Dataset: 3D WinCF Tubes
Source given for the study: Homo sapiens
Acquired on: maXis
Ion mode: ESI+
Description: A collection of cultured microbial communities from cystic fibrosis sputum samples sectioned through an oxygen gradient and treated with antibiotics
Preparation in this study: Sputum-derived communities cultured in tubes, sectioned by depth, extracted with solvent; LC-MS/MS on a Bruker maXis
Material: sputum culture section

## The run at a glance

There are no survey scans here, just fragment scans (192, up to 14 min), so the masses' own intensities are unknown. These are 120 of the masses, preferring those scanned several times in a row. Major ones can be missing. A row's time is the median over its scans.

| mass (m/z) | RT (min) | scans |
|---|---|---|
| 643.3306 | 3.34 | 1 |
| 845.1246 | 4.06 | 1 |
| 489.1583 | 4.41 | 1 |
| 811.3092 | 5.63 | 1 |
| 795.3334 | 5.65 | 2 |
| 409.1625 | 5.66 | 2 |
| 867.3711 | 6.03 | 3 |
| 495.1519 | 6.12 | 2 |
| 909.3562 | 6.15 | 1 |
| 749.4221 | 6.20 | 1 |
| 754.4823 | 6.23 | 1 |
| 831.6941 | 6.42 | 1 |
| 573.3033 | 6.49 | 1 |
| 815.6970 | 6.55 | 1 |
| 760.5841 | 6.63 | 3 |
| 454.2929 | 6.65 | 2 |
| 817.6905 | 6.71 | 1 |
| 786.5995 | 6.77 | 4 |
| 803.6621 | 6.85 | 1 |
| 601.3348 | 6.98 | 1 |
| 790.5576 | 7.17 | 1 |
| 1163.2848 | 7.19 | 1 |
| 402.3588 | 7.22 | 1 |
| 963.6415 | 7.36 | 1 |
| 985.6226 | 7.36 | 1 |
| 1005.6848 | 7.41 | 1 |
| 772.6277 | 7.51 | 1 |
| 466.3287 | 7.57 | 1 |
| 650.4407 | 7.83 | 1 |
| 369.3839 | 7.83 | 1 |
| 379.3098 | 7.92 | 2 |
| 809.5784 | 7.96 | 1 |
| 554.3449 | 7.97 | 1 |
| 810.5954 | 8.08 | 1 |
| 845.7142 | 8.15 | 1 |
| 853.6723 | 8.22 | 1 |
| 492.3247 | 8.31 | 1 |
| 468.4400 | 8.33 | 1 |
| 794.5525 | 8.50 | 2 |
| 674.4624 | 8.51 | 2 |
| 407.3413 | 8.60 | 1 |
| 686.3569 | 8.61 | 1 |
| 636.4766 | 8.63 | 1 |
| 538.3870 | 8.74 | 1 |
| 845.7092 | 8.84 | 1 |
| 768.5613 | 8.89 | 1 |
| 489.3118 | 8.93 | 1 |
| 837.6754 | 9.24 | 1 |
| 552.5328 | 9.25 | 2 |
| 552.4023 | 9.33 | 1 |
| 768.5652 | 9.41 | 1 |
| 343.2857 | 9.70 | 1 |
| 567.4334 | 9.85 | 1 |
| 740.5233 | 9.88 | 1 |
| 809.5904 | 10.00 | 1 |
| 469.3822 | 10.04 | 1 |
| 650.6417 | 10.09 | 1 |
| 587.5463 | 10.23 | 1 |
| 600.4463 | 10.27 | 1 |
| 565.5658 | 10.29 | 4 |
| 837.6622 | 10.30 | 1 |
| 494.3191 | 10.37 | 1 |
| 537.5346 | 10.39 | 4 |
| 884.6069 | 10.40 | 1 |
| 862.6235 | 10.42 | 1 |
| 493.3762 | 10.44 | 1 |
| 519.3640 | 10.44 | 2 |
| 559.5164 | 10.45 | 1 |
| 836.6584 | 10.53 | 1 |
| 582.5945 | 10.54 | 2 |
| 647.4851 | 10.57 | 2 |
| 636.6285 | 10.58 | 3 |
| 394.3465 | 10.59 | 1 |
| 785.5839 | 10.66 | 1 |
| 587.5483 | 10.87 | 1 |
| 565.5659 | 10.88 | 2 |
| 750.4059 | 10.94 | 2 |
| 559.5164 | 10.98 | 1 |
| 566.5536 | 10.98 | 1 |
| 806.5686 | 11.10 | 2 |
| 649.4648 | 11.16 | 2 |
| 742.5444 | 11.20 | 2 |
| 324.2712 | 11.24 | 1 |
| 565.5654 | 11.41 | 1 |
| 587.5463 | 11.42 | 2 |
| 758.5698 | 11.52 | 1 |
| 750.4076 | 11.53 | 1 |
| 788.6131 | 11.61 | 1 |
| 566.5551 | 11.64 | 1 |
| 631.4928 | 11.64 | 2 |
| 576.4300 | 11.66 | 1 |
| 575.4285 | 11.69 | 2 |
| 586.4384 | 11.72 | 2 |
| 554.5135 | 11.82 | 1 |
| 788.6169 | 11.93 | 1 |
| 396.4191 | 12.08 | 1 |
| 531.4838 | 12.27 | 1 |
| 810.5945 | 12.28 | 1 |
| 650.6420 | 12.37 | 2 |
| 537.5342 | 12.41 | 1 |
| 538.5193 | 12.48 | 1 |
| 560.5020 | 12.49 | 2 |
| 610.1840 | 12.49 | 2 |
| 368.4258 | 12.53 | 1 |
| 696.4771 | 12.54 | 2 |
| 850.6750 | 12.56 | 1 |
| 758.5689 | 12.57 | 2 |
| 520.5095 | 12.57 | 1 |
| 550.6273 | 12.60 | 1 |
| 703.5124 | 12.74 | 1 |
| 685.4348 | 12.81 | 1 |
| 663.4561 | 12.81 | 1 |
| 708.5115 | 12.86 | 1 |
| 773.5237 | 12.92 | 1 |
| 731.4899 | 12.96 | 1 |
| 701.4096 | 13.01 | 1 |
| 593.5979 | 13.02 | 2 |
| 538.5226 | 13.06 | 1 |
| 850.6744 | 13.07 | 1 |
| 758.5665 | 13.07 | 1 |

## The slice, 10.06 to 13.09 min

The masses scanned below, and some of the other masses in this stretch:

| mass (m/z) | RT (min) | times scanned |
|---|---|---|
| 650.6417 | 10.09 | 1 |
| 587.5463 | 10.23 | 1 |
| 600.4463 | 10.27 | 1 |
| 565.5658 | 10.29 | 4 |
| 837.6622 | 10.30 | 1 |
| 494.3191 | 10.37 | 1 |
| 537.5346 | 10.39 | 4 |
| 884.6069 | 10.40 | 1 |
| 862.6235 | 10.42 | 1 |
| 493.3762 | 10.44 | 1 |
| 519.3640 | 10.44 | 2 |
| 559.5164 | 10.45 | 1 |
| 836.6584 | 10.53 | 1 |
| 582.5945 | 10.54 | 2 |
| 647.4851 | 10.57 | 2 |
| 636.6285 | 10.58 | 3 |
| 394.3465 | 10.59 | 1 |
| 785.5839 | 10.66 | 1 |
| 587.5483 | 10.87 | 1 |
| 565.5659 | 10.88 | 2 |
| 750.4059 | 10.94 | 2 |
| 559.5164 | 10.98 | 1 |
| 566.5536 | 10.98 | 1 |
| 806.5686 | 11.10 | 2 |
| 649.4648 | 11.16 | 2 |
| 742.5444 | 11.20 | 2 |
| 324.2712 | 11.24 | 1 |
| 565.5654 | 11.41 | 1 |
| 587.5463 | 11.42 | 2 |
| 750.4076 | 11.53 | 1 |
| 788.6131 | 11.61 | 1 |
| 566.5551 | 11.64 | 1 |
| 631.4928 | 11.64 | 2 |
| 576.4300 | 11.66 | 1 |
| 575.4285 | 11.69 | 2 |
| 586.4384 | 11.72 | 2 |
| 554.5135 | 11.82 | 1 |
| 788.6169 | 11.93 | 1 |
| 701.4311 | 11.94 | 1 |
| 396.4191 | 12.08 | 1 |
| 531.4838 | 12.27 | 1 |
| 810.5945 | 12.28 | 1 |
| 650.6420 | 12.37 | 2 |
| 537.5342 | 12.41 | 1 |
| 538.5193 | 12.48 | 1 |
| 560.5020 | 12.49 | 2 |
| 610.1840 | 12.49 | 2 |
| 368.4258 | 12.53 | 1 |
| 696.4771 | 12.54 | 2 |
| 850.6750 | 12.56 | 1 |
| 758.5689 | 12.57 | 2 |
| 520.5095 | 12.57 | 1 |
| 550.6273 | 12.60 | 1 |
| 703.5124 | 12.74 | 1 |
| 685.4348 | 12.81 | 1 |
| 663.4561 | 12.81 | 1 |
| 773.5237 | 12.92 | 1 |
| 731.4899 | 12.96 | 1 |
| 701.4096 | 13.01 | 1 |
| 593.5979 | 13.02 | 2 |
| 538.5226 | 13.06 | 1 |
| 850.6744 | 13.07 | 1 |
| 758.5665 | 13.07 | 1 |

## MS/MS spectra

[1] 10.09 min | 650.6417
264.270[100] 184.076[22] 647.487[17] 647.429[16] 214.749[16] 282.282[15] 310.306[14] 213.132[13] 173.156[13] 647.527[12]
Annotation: Tentatively the lipid Cer 42:1;O2 (C42H83NO3, [M+H]+). Some main peaks are unassigned, so the spectrum may be mixed.

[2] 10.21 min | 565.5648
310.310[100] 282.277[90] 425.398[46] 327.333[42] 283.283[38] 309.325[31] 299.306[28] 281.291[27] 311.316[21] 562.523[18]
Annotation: The ion is C36H73N2O2+. This scan alone may not settle the call. Some main peaks are unassigned, so the spectrum may be mixed.

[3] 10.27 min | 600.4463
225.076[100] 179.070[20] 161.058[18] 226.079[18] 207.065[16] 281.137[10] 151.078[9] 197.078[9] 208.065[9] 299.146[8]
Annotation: Ion C33H62NO8+, likely [M+NH4]+ of C33H58O8; structure open. Estimated probability 0.78.
Peak assignments: 299.146 C15H23O6+; 281.137 C15H21O5+; 225.076 C11H13O5+; 207.065 C11H11O4+; 179.070 C10H11O3+; 161.058 C10H9O2+

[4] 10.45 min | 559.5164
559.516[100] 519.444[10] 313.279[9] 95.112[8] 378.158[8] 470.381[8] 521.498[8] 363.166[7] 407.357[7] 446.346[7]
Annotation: Best ion formula, uncertain: C34H68N2NaO2+. Another ion of the same compound would help confirm this.

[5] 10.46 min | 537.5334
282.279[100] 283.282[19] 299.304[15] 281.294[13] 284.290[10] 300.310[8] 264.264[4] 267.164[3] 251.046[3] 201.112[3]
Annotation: Best ion formula, uncertain: C34H69N2O2+. This scan alone may not settle the call. Estimated probability 0.72.
Structure candidates for C34H68N2O2 [M+H]+, most likely first: N-[2-(hexadecanoylamino)ethyl]hexadecanamide, CCCCCCCCCCCCCCCC(=O)NCCNC(=O)CCCCCCCCCCCCCCC (0.24); other (0.76)
Peak assignments: 299.304 C18H39N2O+; 282.279 C18H36NO+; 281.294 C18H37N2+

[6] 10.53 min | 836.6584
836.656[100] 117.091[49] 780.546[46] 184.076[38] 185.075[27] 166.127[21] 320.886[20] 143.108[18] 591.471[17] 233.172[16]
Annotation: Unassigned.

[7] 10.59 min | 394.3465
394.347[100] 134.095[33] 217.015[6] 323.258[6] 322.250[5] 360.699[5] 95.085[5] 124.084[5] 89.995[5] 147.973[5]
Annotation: Likely DODPA, CC(C)(C)CC(C)(C)c1ccc(Nc2ccc(C(C)(C)CC(C)(C)C)cc2)cc1 (C28H43N, [M+H]+).

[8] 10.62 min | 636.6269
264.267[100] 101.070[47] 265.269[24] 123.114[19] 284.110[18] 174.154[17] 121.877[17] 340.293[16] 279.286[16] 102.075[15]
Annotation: Tentatively the lipid Cer 41:1;O2 (C41H81NO3, [M+H]+). Some main peaks are unassigned, so the spectrum may be mixed.

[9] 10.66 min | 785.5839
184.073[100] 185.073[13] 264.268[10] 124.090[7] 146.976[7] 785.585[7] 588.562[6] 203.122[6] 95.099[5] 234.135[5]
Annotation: Best ion formula, uncertain: C43H82N2O8P+. Estimated probability 0.75.
Peak assignments: 785.585 precursor; 264.268 C18H34N+; 234.135 C10H20NO5+

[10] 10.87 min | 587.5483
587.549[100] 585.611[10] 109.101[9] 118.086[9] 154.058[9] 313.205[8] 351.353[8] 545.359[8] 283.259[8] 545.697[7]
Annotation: Best ion formula, uncertain: C36H72N2NaO2+. Another ion of the same compound would help confirm this.

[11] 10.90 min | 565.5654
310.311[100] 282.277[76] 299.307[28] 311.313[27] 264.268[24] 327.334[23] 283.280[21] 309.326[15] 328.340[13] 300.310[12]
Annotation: Best ion formula, uncertain: C36H73N2O2+. Estimated probability 0.58.
Structure candidates for C36H72N2O2 [M+H]+, most likely first: N-[2-(hexadecanoylamino)ethyl]octadecanamide, CCCCCCCCCCCCCCCCCC(=O)NCCNC(=O)CCCCCCCCCCCCCCC (0.29); N-[4-(hexadecanoylamino)butyl]hexadecanamide, CCCCCCCCCCCCCCCC(=O)NCCCCNC(=O)CCCCCCCCCCCCCCC (0.09); other (0.62)
Peak assignments: 327.334 C20H43N2O+; 310.311 C20H40NO+; 309.326 C20H41N2+; 299.307 C18H39N2O+; 282.277 C18H36NO+; 264.268 C18H34N+

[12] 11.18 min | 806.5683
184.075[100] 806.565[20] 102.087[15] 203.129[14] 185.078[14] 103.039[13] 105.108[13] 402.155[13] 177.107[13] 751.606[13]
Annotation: Ion C46H81NO8P+, likely [M+H]+ of C46H80NO8P; structure open. Estimated probability 0.75. Class: Glycerophospholipids.
Peak assignments: 806.565 precursor; 203.129 C10H19O4+; 103.039 C4H7O3+

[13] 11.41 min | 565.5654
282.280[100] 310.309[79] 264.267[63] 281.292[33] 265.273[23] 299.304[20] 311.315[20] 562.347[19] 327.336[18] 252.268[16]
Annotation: Best ion formula, uncertain: C36H73N2O2+. The call may need more than this one scan. Estimated probability 0.77.
Structure candidates for C36H72N2O2 [M+H]+, most likely first: N-[2-(hexadecanoylamino)ethyl]octadecanamide, CCCCCCCCCCCCCCCCCC(=O)NCCNC(=O)CCCCCCCCCCCCCCC (0.11); CCCCCCCCCCCCCCCC(=O)NCCN(CC)C(=O)CCCCCCCCCCCCCCC (in silico) (0.05); other (0.84)
Peak assignments: 327.336 C20H43N2O+; 310.309 C20H40NO+; 299.304 C18H39N2O+; 282.280 C18H36NO+; 264.267 C18H34N+; 252.268 C17H34N+

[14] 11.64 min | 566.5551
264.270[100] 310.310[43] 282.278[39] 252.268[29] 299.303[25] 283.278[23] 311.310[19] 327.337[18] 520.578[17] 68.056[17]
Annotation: Ranked ion formulas (unconfirmed): C36H72NO3+ 0.14.

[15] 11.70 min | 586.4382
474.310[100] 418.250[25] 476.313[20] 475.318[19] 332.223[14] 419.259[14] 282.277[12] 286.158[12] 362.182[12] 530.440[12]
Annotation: Ion C36H61NO3P+, likely [M+H]+ of C36H60NO3P; structure open. Estimated probability 0.77. Class: Benzene and substituted derivatives. This scan alone may not settle the call.
Structure candidates for C36H60NO3P [M+H]+, most likely first: CCCCN(CCCC)P(=O)(Oc1ccc(C(C)(C)C)cc1C(C)(C)C)Oc1ccc(C(C)(C)C)cc1C(C)(C)C (in silico) (0.09); CC(C)(C)c1cc(C(C)(C)C)c(OP(N)(=O)Oc2c(C(C)(C)C)cc(C(C)(C)C)cc2C(C)(C)C)c(C(C)(C)C)c1 (in silico) (0.03); other (0.88)
Peak assignments: 474.310 C28H45NO3P+ (loss of C8H16); 418.250 C24H37NO3P+ (loss of C12H24)

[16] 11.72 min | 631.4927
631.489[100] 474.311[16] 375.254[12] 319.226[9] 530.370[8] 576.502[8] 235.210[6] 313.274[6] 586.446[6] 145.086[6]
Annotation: Best ion formula, uncertain: C37H68NaO6+. Another ion of the same compound would help confirm this.

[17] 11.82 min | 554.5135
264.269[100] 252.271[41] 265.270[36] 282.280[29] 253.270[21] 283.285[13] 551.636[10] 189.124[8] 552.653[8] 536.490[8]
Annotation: Probably Cer 34:1;O3, C34H67NO4, as [M+H]+. Estimated probability 0.75.
Peak assignments: 282.280 C18H36NO+; 264.269 C18H34N+

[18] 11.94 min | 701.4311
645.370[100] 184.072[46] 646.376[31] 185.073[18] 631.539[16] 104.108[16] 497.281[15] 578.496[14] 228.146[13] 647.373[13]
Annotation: Mass differences fit C4H8 to 645.370. Fragments with one fitting formula: 104.108 C5H14NO+. Often a marker: 104.108 (choline); isomers are possible.

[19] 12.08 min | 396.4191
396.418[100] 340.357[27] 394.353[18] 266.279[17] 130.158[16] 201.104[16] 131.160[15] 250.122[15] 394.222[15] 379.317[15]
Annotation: Best ion formula, uncertain: C26H54NO+. Some main peaks are unassigned, so the spectrum may be mixed.

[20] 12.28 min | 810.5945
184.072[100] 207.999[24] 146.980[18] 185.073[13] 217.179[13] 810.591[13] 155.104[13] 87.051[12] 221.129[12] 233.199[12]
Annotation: Tentatively the lipid PC 38:4 (C46H84NO8P, [M+H]+). Estimated probability 0.58.
Peak assignments: 810.591 precursor; 221.129 C10H22O3P+; 217.179 C12H25O3+; 207.999 C5H7NO6P+

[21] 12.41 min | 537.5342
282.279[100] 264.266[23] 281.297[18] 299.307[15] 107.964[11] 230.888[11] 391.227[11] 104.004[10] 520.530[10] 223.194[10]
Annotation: Best ion formula, uncertain: C34H69N2O2+. The call may need more than this one scan. Estimated probability 0.79.
Structure candidates for C34H68N2O2 [M+H]+, most likely first: N-[2-(hexadecanoylamino)ethyl]hexadecanamide, CCCCCCCCCCCCCCCC(=O)NCCNC(=O)CCCCCCCCCCCCCCC (0.48); other (0.52)
Peak assignments: 299.307 C18H39N2O+; 282.279 C18H36NO+; 264.266 C18H34N+

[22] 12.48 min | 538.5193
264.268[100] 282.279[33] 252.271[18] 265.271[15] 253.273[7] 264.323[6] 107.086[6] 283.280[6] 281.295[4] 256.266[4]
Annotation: Level 3: Cer 18:1;O2/16:0 | C34H67NO3 | [M+H]+. Double-bond positions are not determined.
Peak assignments: 282.279 C18H36NO+; 264.268 C18H34N+; 107.086 C8H11+

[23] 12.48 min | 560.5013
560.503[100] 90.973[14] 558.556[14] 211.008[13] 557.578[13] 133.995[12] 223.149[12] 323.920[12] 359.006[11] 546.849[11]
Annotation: Comes out with scan 22, and the two masses fit one molecule, C34H67NO3, as [M+H]+ there and [M+Na]+ here. The ion is then C34H67NNaO3+.

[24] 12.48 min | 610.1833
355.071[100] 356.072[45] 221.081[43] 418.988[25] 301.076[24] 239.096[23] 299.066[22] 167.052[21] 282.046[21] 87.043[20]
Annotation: Fragments with one fitting formula: 87.043 C4H7O2+.

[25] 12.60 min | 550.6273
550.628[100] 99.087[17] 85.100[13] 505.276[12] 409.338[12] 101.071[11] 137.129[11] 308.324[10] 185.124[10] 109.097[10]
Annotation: Best ion formula, uncertain: C38H80N+.

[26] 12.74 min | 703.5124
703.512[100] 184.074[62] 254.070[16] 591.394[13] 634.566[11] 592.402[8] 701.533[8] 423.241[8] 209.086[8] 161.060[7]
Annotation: No confident match or formula.

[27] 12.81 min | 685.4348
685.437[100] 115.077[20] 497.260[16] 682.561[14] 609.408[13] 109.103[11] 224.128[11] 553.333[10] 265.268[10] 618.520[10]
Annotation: Best ion formula, uncertain: C42H63NaO4P+. Another ion of the same compound would help confirm this.

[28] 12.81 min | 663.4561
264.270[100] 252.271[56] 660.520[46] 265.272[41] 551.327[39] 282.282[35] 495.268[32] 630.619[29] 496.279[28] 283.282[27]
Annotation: Best ion formula, uncertain: C42H64O4P+. This scan alone may not settle the call. Some main peaks are unassigned, so the spectrum may be mixed.

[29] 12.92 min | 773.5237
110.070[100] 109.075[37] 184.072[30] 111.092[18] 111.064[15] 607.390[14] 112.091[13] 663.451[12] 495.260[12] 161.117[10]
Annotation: Fragments with one fitting formula: 111.092 C6H11N2+.

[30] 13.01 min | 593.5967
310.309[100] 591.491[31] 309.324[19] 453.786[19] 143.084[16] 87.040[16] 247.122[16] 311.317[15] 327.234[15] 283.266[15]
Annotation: Best ion formula, uncertain: C38H77N2O2+. Some main peaks are unassigned, so the spectrum may be mixed.

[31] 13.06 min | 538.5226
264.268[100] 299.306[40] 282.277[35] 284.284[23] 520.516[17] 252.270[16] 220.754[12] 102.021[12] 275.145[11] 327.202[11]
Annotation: Probably Cer 34:1;O2, C34H67NO3, as [M+H]+.

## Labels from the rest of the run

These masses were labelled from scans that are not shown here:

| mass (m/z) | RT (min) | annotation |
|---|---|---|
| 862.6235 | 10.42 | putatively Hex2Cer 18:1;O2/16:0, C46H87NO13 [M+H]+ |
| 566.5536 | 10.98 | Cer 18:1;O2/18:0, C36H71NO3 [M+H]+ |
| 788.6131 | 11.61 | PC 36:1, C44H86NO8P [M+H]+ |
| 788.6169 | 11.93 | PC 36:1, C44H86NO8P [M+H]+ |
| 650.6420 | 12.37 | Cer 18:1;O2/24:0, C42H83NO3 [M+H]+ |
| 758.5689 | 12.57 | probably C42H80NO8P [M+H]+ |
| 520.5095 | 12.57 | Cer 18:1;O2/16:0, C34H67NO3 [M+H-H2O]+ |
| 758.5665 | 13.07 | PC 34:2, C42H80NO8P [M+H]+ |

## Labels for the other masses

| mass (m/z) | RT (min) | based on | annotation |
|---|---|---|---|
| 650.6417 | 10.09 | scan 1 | tentatively Cer 42:1;O2, C42H83NO3 [M+H]+ (the spectrum may be mixed) |
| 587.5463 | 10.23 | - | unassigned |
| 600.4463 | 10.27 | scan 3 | probably C33H58O8 [M+NH4]+ |
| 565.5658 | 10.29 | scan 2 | probably C36H73N2O2+ (the spectrum may be mixed) |
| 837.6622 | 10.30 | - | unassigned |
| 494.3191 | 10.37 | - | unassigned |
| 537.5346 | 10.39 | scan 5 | tentatively C34H69N2O2+ |
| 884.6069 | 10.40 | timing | probably [M+Na]+ of the molecule that gives 862.6235 (putatively Hex2Cer 18:1;O2/16:0) |
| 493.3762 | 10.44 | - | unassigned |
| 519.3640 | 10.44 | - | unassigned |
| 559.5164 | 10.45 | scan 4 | tentatively C34H68N2NaO2+ |
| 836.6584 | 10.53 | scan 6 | unassigned |
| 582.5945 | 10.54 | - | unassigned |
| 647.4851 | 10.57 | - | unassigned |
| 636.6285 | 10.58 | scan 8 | tentatively Cer 41:1;O2, C41H81NO3 [M+H]+ (the spectrum may be mixed) |
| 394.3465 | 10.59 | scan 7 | likely DODPA, C28H43N [M+H]+, usually a lab contaminant |
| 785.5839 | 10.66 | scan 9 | tentatively C43H82N2O8P+ |
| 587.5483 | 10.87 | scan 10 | tentatively C36H72N2NaO2+ |
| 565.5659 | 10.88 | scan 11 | tentatively C36H73N2O2+ |
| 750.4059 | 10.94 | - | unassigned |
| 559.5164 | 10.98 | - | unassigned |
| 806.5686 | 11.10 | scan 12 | probably C46H80NO8P [M+H]+ |
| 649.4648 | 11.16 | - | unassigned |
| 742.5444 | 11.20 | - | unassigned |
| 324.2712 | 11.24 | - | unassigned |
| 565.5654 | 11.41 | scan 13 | tentatively C36H73N2O2+ |
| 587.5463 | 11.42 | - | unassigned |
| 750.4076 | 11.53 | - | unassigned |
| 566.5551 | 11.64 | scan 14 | unassigned |
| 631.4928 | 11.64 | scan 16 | tentatively C37H68NaO6+ |
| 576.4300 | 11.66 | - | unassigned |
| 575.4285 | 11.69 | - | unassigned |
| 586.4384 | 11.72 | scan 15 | probably C36H60NO3P [M+H]+ |
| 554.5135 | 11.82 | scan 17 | likely Cer 34:1;O3, C34H67NO4 [M+H]+ |
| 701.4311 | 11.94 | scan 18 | unassigned |
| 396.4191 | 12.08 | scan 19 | tentatively C26H54NO+ (the spectrum may be mixed) |
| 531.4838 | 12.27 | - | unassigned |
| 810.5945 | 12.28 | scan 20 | tentatively PC 38:4, C46H84NO8P [M+H]+ |
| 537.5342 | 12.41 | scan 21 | tentatively C34H69N2O2+ |
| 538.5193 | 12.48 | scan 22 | Cer 18:1;O2/16:0, C34H67NO3 [M+H]+ |
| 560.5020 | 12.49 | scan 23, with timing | probably [M+Na]+ of the molecule that gives 538.5193 (Cer 18:1;O2/16:0) |
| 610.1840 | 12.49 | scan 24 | unassigned |
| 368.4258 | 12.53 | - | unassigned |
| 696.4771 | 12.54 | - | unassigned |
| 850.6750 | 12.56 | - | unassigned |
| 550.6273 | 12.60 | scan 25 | tentatively C38H80N+ |
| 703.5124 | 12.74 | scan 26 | unassigned |
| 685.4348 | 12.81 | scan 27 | tentatively C42H63NaO4P+ |
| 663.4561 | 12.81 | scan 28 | tentatively C42H64O4P+ (the spectrum may be mixed) |
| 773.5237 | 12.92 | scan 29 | unassigned |
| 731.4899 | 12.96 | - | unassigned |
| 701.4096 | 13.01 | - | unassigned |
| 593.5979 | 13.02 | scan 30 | tentatively C38H77N2O2+ (the spectrum may be mixed) |
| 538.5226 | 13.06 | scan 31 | likely Cer 34:1;O2, C34H67NO3 [M+H]+ |
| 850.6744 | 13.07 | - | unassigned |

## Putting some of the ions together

- At 10.42 min, 2 masses probably come from one molecule, putatively Hex2Cer 18:1;O2/16:0 (C46H87NO13): 862.6235 [M+H]+ and 884.6069 [M+Na]+.
- At 12.48 min, 2 masses probably come from one molecule, Cer 18:1;O2/16:0 (C34H67NO3): 538.5193 [M+H]+ and 560.5020 [M+Na]+.